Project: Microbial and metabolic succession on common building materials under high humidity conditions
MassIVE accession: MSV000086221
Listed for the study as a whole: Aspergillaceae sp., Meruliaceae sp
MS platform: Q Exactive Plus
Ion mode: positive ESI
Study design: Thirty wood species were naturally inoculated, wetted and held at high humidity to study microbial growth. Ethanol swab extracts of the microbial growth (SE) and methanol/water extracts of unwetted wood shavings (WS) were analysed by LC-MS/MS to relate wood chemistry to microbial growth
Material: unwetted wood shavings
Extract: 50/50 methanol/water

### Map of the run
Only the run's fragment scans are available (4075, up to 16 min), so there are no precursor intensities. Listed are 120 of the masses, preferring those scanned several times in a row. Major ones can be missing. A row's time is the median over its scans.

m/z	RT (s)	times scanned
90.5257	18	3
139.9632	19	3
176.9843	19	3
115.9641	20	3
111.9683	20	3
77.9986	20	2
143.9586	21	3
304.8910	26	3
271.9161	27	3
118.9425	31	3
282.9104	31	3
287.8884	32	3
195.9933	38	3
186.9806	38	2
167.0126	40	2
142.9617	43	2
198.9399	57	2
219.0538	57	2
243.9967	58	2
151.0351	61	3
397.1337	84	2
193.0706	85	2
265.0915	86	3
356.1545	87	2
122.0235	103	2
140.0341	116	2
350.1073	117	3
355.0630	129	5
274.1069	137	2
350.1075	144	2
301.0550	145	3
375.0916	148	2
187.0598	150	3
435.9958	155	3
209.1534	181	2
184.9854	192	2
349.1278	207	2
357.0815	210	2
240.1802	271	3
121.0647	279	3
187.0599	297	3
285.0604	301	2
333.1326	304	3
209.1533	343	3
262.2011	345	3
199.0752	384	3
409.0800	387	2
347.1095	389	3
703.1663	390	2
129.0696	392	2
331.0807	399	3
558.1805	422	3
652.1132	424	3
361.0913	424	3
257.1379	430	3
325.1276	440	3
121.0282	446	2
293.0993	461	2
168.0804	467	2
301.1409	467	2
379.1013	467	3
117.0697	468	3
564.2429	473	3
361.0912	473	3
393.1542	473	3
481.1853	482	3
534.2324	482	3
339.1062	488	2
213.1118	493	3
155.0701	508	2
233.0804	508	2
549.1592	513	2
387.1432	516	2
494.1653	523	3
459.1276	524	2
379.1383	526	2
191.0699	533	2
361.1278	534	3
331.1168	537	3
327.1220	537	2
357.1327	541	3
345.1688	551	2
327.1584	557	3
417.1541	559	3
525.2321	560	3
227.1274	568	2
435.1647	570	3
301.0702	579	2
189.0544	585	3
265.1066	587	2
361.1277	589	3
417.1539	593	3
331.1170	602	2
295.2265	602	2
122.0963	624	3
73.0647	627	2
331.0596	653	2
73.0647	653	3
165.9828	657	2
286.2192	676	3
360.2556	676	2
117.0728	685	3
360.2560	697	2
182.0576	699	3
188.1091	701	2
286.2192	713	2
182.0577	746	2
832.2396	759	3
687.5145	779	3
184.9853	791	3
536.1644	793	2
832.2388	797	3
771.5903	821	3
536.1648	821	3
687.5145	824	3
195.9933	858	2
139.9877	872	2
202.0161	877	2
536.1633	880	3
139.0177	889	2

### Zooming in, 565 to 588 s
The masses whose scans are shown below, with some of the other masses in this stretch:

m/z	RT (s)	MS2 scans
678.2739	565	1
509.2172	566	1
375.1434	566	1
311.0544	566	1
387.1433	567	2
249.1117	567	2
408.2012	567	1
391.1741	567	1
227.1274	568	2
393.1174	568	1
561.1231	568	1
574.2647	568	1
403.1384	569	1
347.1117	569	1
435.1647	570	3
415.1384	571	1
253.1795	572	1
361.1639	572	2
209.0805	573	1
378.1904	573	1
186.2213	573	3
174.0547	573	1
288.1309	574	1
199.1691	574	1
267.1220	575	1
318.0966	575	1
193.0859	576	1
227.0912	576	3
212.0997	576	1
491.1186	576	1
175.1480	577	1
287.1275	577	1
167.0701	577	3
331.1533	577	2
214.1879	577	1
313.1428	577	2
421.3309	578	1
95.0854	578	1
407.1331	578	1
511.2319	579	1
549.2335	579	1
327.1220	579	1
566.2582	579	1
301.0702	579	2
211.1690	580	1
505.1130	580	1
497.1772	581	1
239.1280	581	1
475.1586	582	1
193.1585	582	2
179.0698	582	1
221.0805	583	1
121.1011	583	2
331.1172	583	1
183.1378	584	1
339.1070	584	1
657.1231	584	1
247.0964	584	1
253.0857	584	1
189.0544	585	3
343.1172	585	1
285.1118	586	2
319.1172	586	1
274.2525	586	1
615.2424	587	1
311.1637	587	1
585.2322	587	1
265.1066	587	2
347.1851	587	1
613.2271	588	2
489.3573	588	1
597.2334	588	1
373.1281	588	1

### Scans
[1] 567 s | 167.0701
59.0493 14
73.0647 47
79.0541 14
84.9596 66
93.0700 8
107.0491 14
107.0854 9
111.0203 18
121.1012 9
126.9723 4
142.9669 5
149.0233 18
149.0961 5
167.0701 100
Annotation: Likely formula C9H10O3 ([M+H]+, ion C9H11O3+).

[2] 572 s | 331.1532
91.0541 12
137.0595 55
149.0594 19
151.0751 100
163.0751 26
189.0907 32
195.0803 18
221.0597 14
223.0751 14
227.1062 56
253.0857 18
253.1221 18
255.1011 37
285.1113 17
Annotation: Likely formula C19H22O5 ([M+H]+, ion C19H23O5+).
Peak assignments:
  91.0541: C7H7+
  137.0595: C8H9O2+ (C11H14O3 lost)
  149.0594: C9H9O2+ (C10H14O3 lost)
  151.0751: C9H11O2+ (C10H12O3 lost)
  163.0751: C10H11O2+ (C9H12O3 lost)
  189.0907: C12H13O2+ (C7H10O3 lost)
  195.0803: C14H11O+ (C5H12O4 lost)
  227.1062: C15H15O2+ (C4H8O3 lost)
  253.0857: C16H13O3+
  253.1221: C17H17O2+ (C2H6O3 lost)
  255.1011: C16H15O3+ (C3H8O2 lost)
  285.1113: C17H17O4+ (C2H6O lost)

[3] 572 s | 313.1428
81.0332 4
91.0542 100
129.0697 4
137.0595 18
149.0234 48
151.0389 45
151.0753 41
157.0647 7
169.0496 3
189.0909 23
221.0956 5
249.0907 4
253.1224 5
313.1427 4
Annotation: Likely formula C19H20O4 ([M+H]+, ion C19H21O4+). This scan alone may not settle the call.
Peak assignments:
  91.0542: C7H7+
  137.0595: C8H9O2+ (C11H12O2 lost)
  149.0234: C8H5O3+ (C11H16O lost)
  151.0389: C8H7O3+ (C11H14O lost)
  151.0753: C9H11O2+ (C10H10O2 lost)
  157.0647: C11H9O+ (C8H12O3 lost)
  189.0909: C12H13O2+ (C7H8O2 lost)
  221.0956: C16H13O+ (C3H8O3 lost)
  249.0907: C17H13O2+
  253.1224: C17H17O2+ (C2H4O2 lost)
  313.1427: C19H21O4+ precursor

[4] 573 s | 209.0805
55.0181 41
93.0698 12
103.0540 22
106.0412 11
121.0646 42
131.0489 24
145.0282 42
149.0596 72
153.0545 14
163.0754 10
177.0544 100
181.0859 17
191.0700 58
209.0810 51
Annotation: Likely formula C11H12O4 ([M+H]+, ion C11H13O4+).
Peak assignments:
  55.0181: C3H3O+ (C8H10O3 lost)
  93.0698: C7H9+ (C4H4O4 lost)
  103.0540: C8H7+ (C3H6O4 lost)
  106.0412: C7H6O+•
  121.0646: C8H9O+ (C3H4O3 lost)
  131.0489: C9H7O+ (C2H6O3 lost)
  145.0282: C9H5O2+
  149.0596: C9H9O2+ (C2H4O2 lost)
  153.0545: C8H9O3+ (C3H4O lost)
  163.0754: C10H11O2+ (CH2O2 lost)
  177.0544: C10H9O3+ (CH4O lost)
  181.0859: C10H13O3+ (CO lost)
  191.0700: C11H11O3+ (H2O lost)
  209.0810: C11H13O4+ precursor
Chance of each structure for C11H12O4 [M+H]+:
  Sinapaldehyde, COc1cc(C=CC=O)cc(OC)c1O 17%
  Methyl ferulate, COC(=O)C=Cc1ccc(O)c(OC)c1 4%
  other 79%

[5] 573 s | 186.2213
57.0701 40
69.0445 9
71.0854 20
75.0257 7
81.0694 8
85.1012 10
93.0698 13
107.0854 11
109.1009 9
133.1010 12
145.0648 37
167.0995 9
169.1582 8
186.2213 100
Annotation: Composition C12H28N+; not identified further.

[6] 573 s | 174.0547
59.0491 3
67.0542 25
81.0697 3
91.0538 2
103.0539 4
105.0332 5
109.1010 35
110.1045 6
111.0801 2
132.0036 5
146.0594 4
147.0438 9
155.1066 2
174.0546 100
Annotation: Tentative composition C10H8NO2+.

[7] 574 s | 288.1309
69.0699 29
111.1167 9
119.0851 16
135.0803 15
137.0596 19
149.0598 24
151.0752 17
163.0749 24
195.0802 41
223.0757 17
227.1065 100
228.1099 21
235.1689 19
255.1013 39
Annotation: [M+H]+ of C17H18O4, probably Diphenolic acid, CC(CCC(=O)O)(c1ccc(O)cc1)c1ccc(O)cc1. What was isolated is the M+1 isotope of that ion.

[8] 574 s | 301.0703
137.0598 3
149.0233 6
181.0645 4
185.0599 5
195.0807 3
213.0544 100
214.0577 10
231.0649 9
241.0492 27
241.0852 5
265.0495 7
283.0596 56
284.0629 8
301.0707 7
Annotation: Composition C16H13O6+; not identified further.
Peak assignments:
  149.0233: C8H5O3+ (C8H8O3 lost)
  185.0599: C12H9O2+ (C4H4O4 lost)
  213.0544: C13H9O3+ (C3H4O3 lost)
  231.0649: C13H11O4+ (C3H2O2 lost)
  241.0492: C14H9O4+ (C2H4O2 lost)
  265.0495: C16H9O4+ (2 H2O lost)
  283.0596: C16H11O5+ (H2O lost)
  301.0707: C16H13O6+ precursor

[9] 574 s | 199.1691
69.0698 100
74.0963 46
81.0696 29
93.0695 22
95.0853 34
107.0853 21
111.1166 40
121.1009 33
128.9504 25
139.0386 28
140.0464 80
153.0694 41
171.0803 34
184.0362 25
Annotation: Likely formula C12H22O2 ([M+H]+, ion C12H23O2+).
Peak assignments:
  69.0698: C5H9+ (C7H14O2 lost)
  81.0696: C6H9+ (C6H14O2 lost)
  93.0695: C7H9+
  95.0853: C7H11+ (C5H12O2 lost)
  107.0853: C8H11+
  111.1166: C8H15+ (C4H8O2 lost)
  121.1009: C9H13+

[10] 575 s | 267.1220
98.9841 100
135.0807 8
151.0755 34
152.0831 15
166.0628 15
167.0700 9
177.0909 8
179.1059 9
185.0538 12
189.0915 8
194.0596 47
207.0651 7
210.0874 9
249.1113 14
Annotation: Composition C14H19O5+; not identified further. This scan alone may not settle the call. Some main peaks are unassigned, so the spectrum may be mixed.

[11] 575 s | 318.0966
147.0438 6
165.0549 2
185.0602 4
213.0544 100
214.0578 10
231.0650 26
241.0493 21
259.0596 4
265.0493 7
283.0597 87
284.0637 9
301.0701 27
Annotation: Composition C16H16NO6+; not identified further. Likely class: Isochromanequinones.
Peak assignments:
  147.0438: C9H7O2+ (C7H9NO4 lost)
  213.0544: C13H9O3+ (C3H7NO3 lost)
  231.0650: C13H11O4+ (C3H5NO2 lost)
  241.0493: C14H9O4+ (C2H7NO2 lost)
  265.0493: C16H9O4+ (2 H2O + NH3 lost)
  283.0597: C16H11O5+ (H2O + NH3 lost)
  301.0701: C16H13O6+ (NH3 lost)

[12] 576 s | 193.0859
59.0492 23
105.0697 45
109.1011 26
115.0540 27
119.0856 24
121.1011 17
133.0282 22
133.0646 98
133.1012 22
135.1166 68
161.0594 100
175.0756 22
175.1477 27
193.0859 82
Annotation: Composition C11H13O3+; not identified further.
Peak assignments:
  59.0492: C3H7O+ (C8H6O2 lost)
  105.0697: C8H9+ (C3H4O3 lost)
  109.1011: C8H13+ (C3O3 lost)
  115.0540: C9H7+ (C2H6O3 lost)
  119.0856: C9H11+ (C2H2O3 lost)
  121.1011: C9H13+ (C2O3 lost)
  133.0282: C8H5O2+ (C3H8O lost)
  133.0646: C9H9O+ (C2H4O2 lost)
  161.0594: C10H9O2+ (CH4O lost)
  175.0756: C11H11O2+ (H2O lost)
  193.0859: C11H13O3+ precursor

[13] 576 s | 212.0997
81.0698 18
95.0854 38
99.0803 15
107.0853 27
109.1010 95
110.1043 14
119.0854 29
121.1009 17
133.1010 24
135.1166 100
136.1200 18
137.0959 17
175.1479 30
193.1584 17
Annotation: Tentative composition C11H15O4+. What was isolated is the M+1 isotope of that ion.

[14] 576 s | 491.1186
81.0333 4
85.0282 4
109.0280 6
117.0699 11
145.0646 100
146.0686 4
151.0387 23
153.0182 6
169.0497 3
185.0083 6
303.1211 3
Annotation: Fragments with one fitting formula: 117.0699 C9H9+, 109.0280 C6H5O2+. No confident formula. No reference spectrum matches.

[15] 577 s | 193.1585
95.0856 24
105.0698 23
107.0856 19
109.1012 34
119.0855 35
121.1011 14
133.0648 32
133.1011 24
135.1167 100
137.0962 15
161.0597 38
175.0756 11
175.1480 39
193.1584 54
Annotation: Composition C13H21O+; not identified further.
Peak assignments:
  95.0856: C7H11+ (C6H10O lost)
  105.0698: C8H9+ (C5H12O lost)
  107.0856: C8H11+ (C5H10O lost)
  109.1012: C8H13+ (C5H8O lost)
  119.0855: C9H11+ (C4H10O lost)
  121.1011: C9H13+ (C4H8O lost)
  133.1011: C10H13+ (C3H8O lost)
  135.1167: C10H15+ (C3H6O lost)
  137.0962: C9H13O+ (C4H8 lost)
  175.1480: C13H19+ (H2O lost)
  193.1584: C13H21O+ precursor

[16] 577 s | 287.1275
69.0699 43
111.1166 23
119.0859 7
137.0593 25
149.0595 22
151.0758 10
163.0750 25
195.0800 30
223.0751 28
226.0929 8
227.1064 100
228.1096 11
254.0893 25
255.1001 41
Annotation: Likely formula C17H18O4 ([M+H]+, ion C17H19O4+). Likely class: Stilbenes.
Peak assignments:
  69.0699: C5H9+
  119.0859: C9H11+ (C8H8O4 lost)
  137.0593: C8H9O2+ (C9H10O2 lost)
  149.0595: C9H9O2+ (C8H10O2 lost)
  151.0758: C9H11O2+ (C8H8O2 lost)
  163.0750: C10H11O2+ (C7H8O2 lost)
  195.0800: C14H11O+ (C3H8O3 lost)
  223.0751: C15H11O2+
  227.1064: C15H15O2+ (C2H4O2 lost)
Chance of each structure for C17H18O4 [M+H]+:
  COc1cc(C=Cc2cc(C)cc(OC)c2O)ccc1O 10%
  other 90%

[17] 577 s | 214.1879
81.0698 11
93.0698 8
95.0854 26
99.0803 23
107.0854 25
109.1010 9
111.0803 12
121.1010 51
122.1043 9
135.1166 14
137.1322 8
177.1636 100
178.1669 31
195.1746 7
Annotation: Likely formula C13H24O2 ([M+H]+, ion C13H25O2+). What was isolated is the M+1 isotope of that ion.

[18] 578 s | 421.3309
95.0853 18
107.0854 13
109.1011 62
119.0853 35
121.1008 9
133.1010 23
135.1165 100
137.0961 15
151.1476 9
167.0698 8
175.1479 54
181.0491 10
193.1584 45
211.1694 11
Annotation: Composition C26H45O4+; not identified further.
Peak assignments:
  95.0853: C7H11+
  107.0854: C8H11+
  109.1011: C8H13+
  119.0853: C9H11+
  121.1008: C9H13+
  133.1010: C10H13+
  135.1165: C10H15+
  137.0961: C9H13O+
  151.1476: C11H19+
  167.0698: C9H11O3+
  175.1479: C13H19+
  181.0491: C9H9O4+
  193.1584: C13H21O+
  211.1694: C13H23O2+

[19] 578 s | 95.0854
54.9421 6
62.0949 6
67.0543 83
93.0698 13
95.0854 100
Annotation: Composition C7H11+; not identified further.
Peak assignments:
  67.0543: C5H7+ (C2H4 lost)
  95.0854: C7H11+ precursor

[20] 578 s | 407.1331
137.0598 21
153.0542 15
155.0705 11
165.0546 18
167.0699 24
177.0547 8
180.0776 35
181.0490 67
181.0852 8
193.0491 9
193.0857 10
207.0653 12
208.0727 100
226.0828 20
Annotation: Likely formula C20H22O9 ([M+H]+, ion C20H23O9+).
Peak assignments:
  137.0598: C8H9O2+
  153.0542: C8H9O3+
  155.0705: C8H11O3+
  165.0546: C9H9O3+
  167.0699: C9H11O3+
  177.0547: C10H9O3+
  180.0776: C10H12O3+•
  181.0490: C9H9O4+
  181.0852: C10H13O3+
  193.0491: C10H9O4+
  193.0857: C11H13O3+
  207.0653: C11H11O4+
  208.0727: C11H12O4+•
  226.0828: C11H14O5+•
Chance of each structure for C20H22O9 [M+H]+:
  COc1cc(C(=O)C(CO)Oc2c(OC)cc(C=O)cc2OC)cc(OC)c1O (in silico) 13%
  other 87%

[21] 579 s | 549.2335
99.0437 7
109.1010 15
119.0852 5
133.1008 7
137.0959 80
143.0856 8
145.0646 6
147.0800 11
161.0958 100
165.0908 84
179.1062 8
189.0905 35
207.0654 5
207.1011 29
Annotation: Fragments with one fitting formula: 165.0908 C10H13O2+, 143.0856 C11H11+, 137.0959 C9H13O+, 133.1008 C10H13+, 109.1010 C8H13+, 99.0437 C5H7O2+. Formula candidates: C28H37O11+ 0.50. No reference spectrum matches.

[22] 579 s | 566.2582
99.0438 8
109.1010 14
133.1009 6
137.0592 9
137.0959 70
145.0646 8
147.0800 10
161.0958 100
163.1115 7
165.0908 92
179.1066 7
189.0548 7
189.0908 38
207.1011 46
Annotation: Formula candidates: C28H40NO11+ 0.69. Top candidate: [M+NH4]+ of C28H36O11. Under C28H40NO11+: fragments: 207.1011 C12H15O3+, 189.0908 C12H13O2+, 189.0548 C11H9O3+, 179.1066 C11H15O2+, 165.0908 C10H13O2+, 163.1115 C11H15O+, 161.0958 C11H13O+, 147.0800 C10H11O+, 145.0646 C10H9O+, 137.0959 C9H13O+, 137.0592 C8H9O2+, 133.1009 C10H13+, 109.1010 C8H13+, 99.0438 C5H7O2+. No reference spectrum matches.

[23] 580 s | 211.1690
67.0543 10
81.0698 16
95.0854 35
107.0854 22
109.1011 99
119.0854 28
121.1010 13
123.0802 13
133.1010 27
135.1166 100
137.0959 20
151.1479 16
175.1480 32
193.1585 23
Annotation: Composition C13H23O2+; not identified further.
Peak assignments:
  67.0543: C5H7+ (C8H16O2 lost)
  81.0698: C6H9+ (C7H14O2 lost)
  95.0854: C7H11+ (C6H12O2 lost)
  107.0854: C8H11+ (C5H12O2 lost)
  109.1011: C8H13+ (C5H10O2 lost)
  121.1010: C9H13+ (C4H10O2 lost)
  123.0802: C8H11O+ (C5H12O lost)
  133.1010: C10H13+
  135.1166: C10H15+ (C3H8O2 lost)
  137.0959: C9H13O+ (C4H10O lost)
  151.1479: C11H19+ (C2H4O2 lost)
  175.1480: C13H19+ (2 H2O lost)
  193.1585: C13H21O+ (H2O lost)

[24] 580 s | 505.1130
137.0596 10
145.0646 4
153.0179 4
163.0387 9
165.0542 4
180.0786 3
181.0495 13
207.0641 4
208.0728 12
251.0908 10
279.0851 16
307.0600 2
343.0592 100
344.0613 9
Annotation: Neutral losses: C6H10O5 to 343.0592. Fragments with one fitting formula: 137.0596 C8H9O2+. No confident formula. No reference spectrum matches.

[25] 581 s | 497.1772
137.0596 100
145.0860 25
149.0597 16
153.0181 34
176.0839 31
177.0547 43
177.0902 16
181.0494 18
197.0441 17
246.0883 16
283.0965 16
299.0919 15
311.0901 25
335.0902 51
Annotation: Fragments with one fitting formula: 145.0860 C7H13O3+, 137.0596 C8H9O2+. No confident formula. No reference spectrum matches.

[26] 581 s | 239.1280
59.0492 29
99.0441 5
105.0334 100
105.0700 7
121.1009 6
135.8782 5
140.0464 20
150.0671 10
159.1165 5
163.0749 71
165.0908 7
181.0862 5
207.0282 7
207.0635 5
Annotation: Likely formula C13H18O4 ([M+H]+, ion C13H19O4+).
Peak assignments:
  59.0492: C3H7O+ (C10H12O3 lost)
  99.0441: C5H7O2+ (C8H12O2 lost)
  105.0334: C7H5O+ (C6H14O3 lost)
  105.0700: C8H9+ (C5H10O4 lost)
  121.1009: C9H13+ (C4H6O4 lost)
  140.0464: C7H8O3+•
  159.1165: C12H15+ (CH4O4 lost)
  163.0749: C10H11O2+ (C3H8O2 lost)
  165.0908: C10H13O2+ (C3H6O2 lost)
  181.0862: C10H13O3+ (C3H6O lost)
Chance of each structure for C13H18O4 [M+H]+:
  2-[2-(2-methoxyethoxy)ethoxy]-1-phenylethanone, COCCOCCOCC(=O)c1ccccc1 14%
  1-(2-hydroxypropoxy)propan-2-yl benzoate, CC(O)COCC(C)OC(=O)c1ccccc1 9%
  other 77%

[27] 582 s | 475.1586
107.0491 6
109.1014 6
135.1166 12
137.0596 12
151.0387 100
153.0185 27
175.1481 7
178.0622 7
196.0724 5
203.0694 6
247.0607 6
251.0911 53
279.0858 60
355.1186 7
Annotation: Tentative composition C24H27O10+.
Peak assignments:
  107.0491: C7H7O+
  109.1014: C8H13+
  135.1166: C10H15+
  137.0596: C8H9O2+
  151.0387: C8H7O3+
  153.0185: C7H5O4+
  175.1481: C13H19+
  203.0694: C12H11O3+
  247.0607: C13H11O5+
  251.0911: C13H15O5+
  279.0858: C14H15O6+ (C10H12O4 lost)

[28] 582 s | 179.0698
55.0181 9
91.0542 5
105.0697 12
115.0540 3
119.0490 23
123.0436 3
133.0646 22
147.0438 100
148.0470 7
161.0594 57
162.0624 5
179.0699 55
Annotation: Coniferyl aldehyde, C10H10O3, [M+H]+, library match (level 2). SMILES COc1cc(C=CC=O)ccc1O.
Peak assignments:
  55.0181: C3H3O+ (C7H8O2 lost)
  91.0542: C7H7+ benzyl/tropylium
  105.0697: C8H9+ (C2H2O3 lost)
  115.0540: C9H7+ (CH2O2 + H2O lost)
  119.0490: C8H7O+ (C2H4O2 lost)
  123.0436: C7H7O2+ from *c1ccc(O)c(OC)c1
  133.0646: C9H9O+ (CH2O2 lost)
  147.0438: C9H7O2+ coumaroyl acylium
  161.0594: C10H9O2+ (H2O lost)
  179.0699: C10H11O3+ precursor

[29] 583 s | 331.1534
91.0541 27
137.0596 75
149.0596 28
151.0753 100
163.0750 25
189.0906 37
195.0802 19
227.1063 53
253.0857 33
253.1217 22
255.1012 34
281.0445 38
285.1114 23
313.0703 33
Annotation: Likely formula C19H22O5 ([M+H]+, ion C19H23O5+).
Peak assignments:
  91.0541: C7H7+
  137.0596: C8H9O2+ (C11H14O3 lost)
  149.0596: C9H9O2+ (C10H14O3 lost)
  151.0753: C9H11O2+ (C10H12O3 lost)
  163.0750: C10H11O2+ (C9H12O3 lost)
  189.0906: C12H13O2+ (C7H10O3 lost)
  195.0802: C14H11O+ (C5H12O4 lost)
  227.1063: C15H15O2+ (C4H8O3 lost)
  253.0857: C16H13O3+
  253.1217: C17H17O2+ (C2H6O3 lost)
  255.1012: C16H15O3+ (C3H8O2 lost)
  285.1114: C17H17O4+ (C2H6O lost)

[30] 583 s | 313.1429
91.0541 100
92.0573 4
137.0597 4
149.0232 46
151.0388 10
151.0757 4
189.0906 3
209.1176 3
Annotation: Composition C19H21O4+; not identified further. Likely class: Benzene and substituted derivatives.
Peak assignments:
  91.0541: C7H7+
  149.0232: C8H5O3+ (C11H16O lost)
  151.0388: C8H7O3+ (C11H14O lost)

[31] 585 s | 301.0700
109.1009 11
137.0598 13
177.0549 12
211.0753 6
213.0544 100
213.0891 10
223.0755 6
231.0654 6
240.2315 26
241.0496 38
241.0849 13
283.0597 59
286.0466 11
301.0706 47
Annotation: Composition C16H13O6+; not identified further.
Peak assignments:
  137.0598: C8H9O2+ (C8H4O4 lost)
  177.0549: C10H9O3+ (C6H4O3 lost)
  211.0753: C14H11O2+ (C2H2O4 lost)
  213.0544: C13H9O3+ (C3H4O3 lost)
  223.0755: C15H11O2+ (CH2O4 lost)
  231.0654: C13H11O4+ (C3H2O2 lost)
  241.0496: C14H9O4+ (C2H4O2 lost)
  283.0597: C16H11O5+ (H2O lost)
  286.0466: C15H10O6+•
  301.0706: C16H13O6+ precursor

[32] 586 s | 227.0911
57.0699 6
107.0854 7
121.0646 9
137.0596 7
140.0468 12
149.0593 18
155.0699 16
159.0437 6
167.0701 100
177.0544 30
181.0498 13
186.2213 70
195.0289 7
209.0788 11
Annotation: Likely formula C11H14O5 ([M+H]+, ion C11H15O5+).
Peak assignments:
  57.0699: C4H9+ (C7H6O5 lost)
  107.0854: C8H11+ (C3H4O5 lost)
  121.0646: C8H9O+ (C3H6O4 lost)
  137.0596: C8H9O2+ (C3H6O3 lost)
  140.0468: C7H8O3+•
  149.0593: C9H9O2+ (C2H6O3 lost)
  155.0699: C8H11O3+ (C3H4O2 lost)
  159.0437: C10H7O2+
  167.0701: C9H11O3+ (C2H4O2 lost)
  177.0544: C10H9O3+
  181.0498: C9H9O4+ (C2H6O lost)

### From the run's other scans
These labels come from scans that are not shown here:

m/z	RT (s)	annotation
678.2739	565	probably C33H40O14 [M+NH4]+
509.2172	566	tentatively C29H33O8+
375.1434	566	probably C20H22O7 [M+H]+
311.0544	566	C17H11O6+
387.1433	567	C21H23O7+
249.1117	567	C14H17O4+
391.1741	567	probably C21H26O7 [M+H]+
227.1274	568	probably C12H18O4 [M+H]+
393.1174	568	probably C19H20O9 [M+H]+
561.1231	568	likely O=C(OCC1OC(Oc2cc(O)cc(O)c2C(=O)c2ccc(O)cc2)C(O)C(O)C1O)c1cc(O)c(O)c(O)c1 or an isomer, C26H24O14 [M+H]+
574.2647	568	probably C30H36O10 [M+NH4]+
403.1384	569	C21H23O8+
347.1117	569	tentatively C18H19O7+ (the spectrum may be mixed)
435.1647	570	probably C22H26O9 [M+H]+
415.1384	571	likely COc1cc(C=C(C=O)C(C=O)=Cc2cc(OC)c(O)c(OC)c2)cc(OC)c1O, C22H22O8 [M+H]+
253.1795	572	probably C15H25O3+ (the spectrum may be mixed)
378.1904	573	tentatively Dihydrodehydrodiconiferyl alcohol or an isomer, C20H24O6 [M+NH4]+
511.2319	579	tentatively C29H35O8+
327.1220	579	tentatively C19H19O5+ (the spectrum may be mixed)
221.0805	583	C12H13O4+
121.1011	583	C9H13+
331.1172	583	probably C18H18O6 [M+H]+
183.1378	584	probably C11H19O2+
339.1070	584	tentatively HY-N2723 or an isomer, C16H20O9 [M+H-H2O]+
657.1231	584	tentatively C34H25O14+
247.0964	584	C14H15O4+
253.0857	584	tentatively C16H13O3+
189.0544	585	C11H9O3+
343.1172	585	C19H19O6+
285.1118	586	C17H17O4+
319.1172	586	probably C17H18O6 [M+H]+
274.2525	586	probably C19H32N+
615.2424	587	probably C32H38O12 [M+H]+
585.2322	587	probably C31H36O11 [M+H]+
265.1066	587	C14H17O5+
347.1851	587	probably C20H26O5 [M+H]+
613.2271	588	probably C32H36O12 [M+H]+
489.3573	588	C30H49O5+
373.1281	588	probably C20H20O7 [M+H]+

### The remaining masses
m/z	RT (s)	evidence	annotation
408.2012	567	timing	probably [M+NH4]+ of the molecule that gives 391.1741 (C21H26O7)
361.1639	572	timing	probably [M+H]+ of the molecule that gives 378.1904 (tentatively Dihydrodehydrodiconiferyl alcohol or an isomer)
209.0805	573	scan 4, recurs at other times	probably C11H12O4 [M+H]+ (perhaps background, or a peak's tail)
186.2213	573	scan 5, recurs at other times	probably C12H28N+ (perhaps background, or a peak's tail)
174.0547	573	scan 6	tentatively C10H8NO2+
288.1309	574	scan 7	perhaps an isotope peak of C17H19O4+
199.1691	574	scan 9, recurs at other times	probably C12H22O2 [M+H]+ (perhaps background, or a peak's tail)
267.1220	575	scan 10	probably C14H19O5+ (the spectrum may be mixed)
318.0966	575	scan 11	C16H16NO6+
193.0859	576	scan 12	C11H13O3+
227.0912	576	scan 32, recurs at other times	probably C11H14O5 [M+H]+ (perhaps background, or a peak's tail)
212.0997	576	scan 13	perhaps an isotope peak of C11H15O4+
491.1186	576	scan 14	unknown
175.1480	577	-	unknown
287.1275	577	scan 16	probably C17H18O4 [M+H]+
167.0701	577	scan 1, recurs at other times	probably C9H10O3 [M+H]+ (perhaps background, or a peak's tail)
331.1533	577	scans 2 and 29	probably C19H22O5 [M+H]+
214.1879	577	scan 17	perhaps an isotope peak of C13H25O2+
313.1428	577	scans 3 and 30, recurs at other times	probably C19H20O4 [M+H]+ (perhaps background, or a peak's tail)
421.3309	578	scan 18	C26H45O4+
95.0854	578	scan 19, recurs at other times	C7H11+ (perhaps background, or a peak's tail)
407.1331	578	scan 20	probably C20H22O9 [M+H]+
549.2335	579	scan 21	unknown
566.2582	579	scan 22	unknown
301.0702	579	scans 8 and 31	C16H13O6+
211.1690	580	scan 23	C13H23O2+
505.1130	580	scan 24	unknown
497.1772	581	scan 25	unknown
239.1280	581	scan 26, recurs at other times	probably C13H18O4 [M+H]+ (perhaps background, or a peak's tail)
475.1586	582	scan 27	tentatively C24H27O10+
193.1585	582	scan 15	C13H21O+
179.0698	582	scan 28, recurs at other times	putatively Coniferyl aldehyde, C10H10O3 [M+H]+ (perhaps background, or a peak's tail)
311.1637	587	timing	probably [M+H-2H2O]+ of the molecule that gives 347.1851 (C20H26O5)
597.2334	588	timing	probably [M+H-H2O]+ of the molecule that gives 615.2424 (C32H38O12)

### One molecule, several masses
- At 567 s, 2 masses probably come from one molecule, C21H26O7: 391.1741 [M+H]+ and 408.2012 [M+NH4]+.
- At 573 s, 2 masses probably come from one molecule, tentatively Dihydrodehydrodiconiferyl alcohol or an isomer (C20H24O6): 378.1904 [M+NH4]+ and 361.1639 [M+H]+.
- At 587 s, 2 masses probably come from one molecule, C32H38O12: 615.2424 [M+H]+ and 597.2334 [M+H-H2O]+.
- At 587 s, 2 masses probably come from one molecule, C20H26O5: 347.1851 [M+H]+ and 311.1637 [M+H-2H2O]+.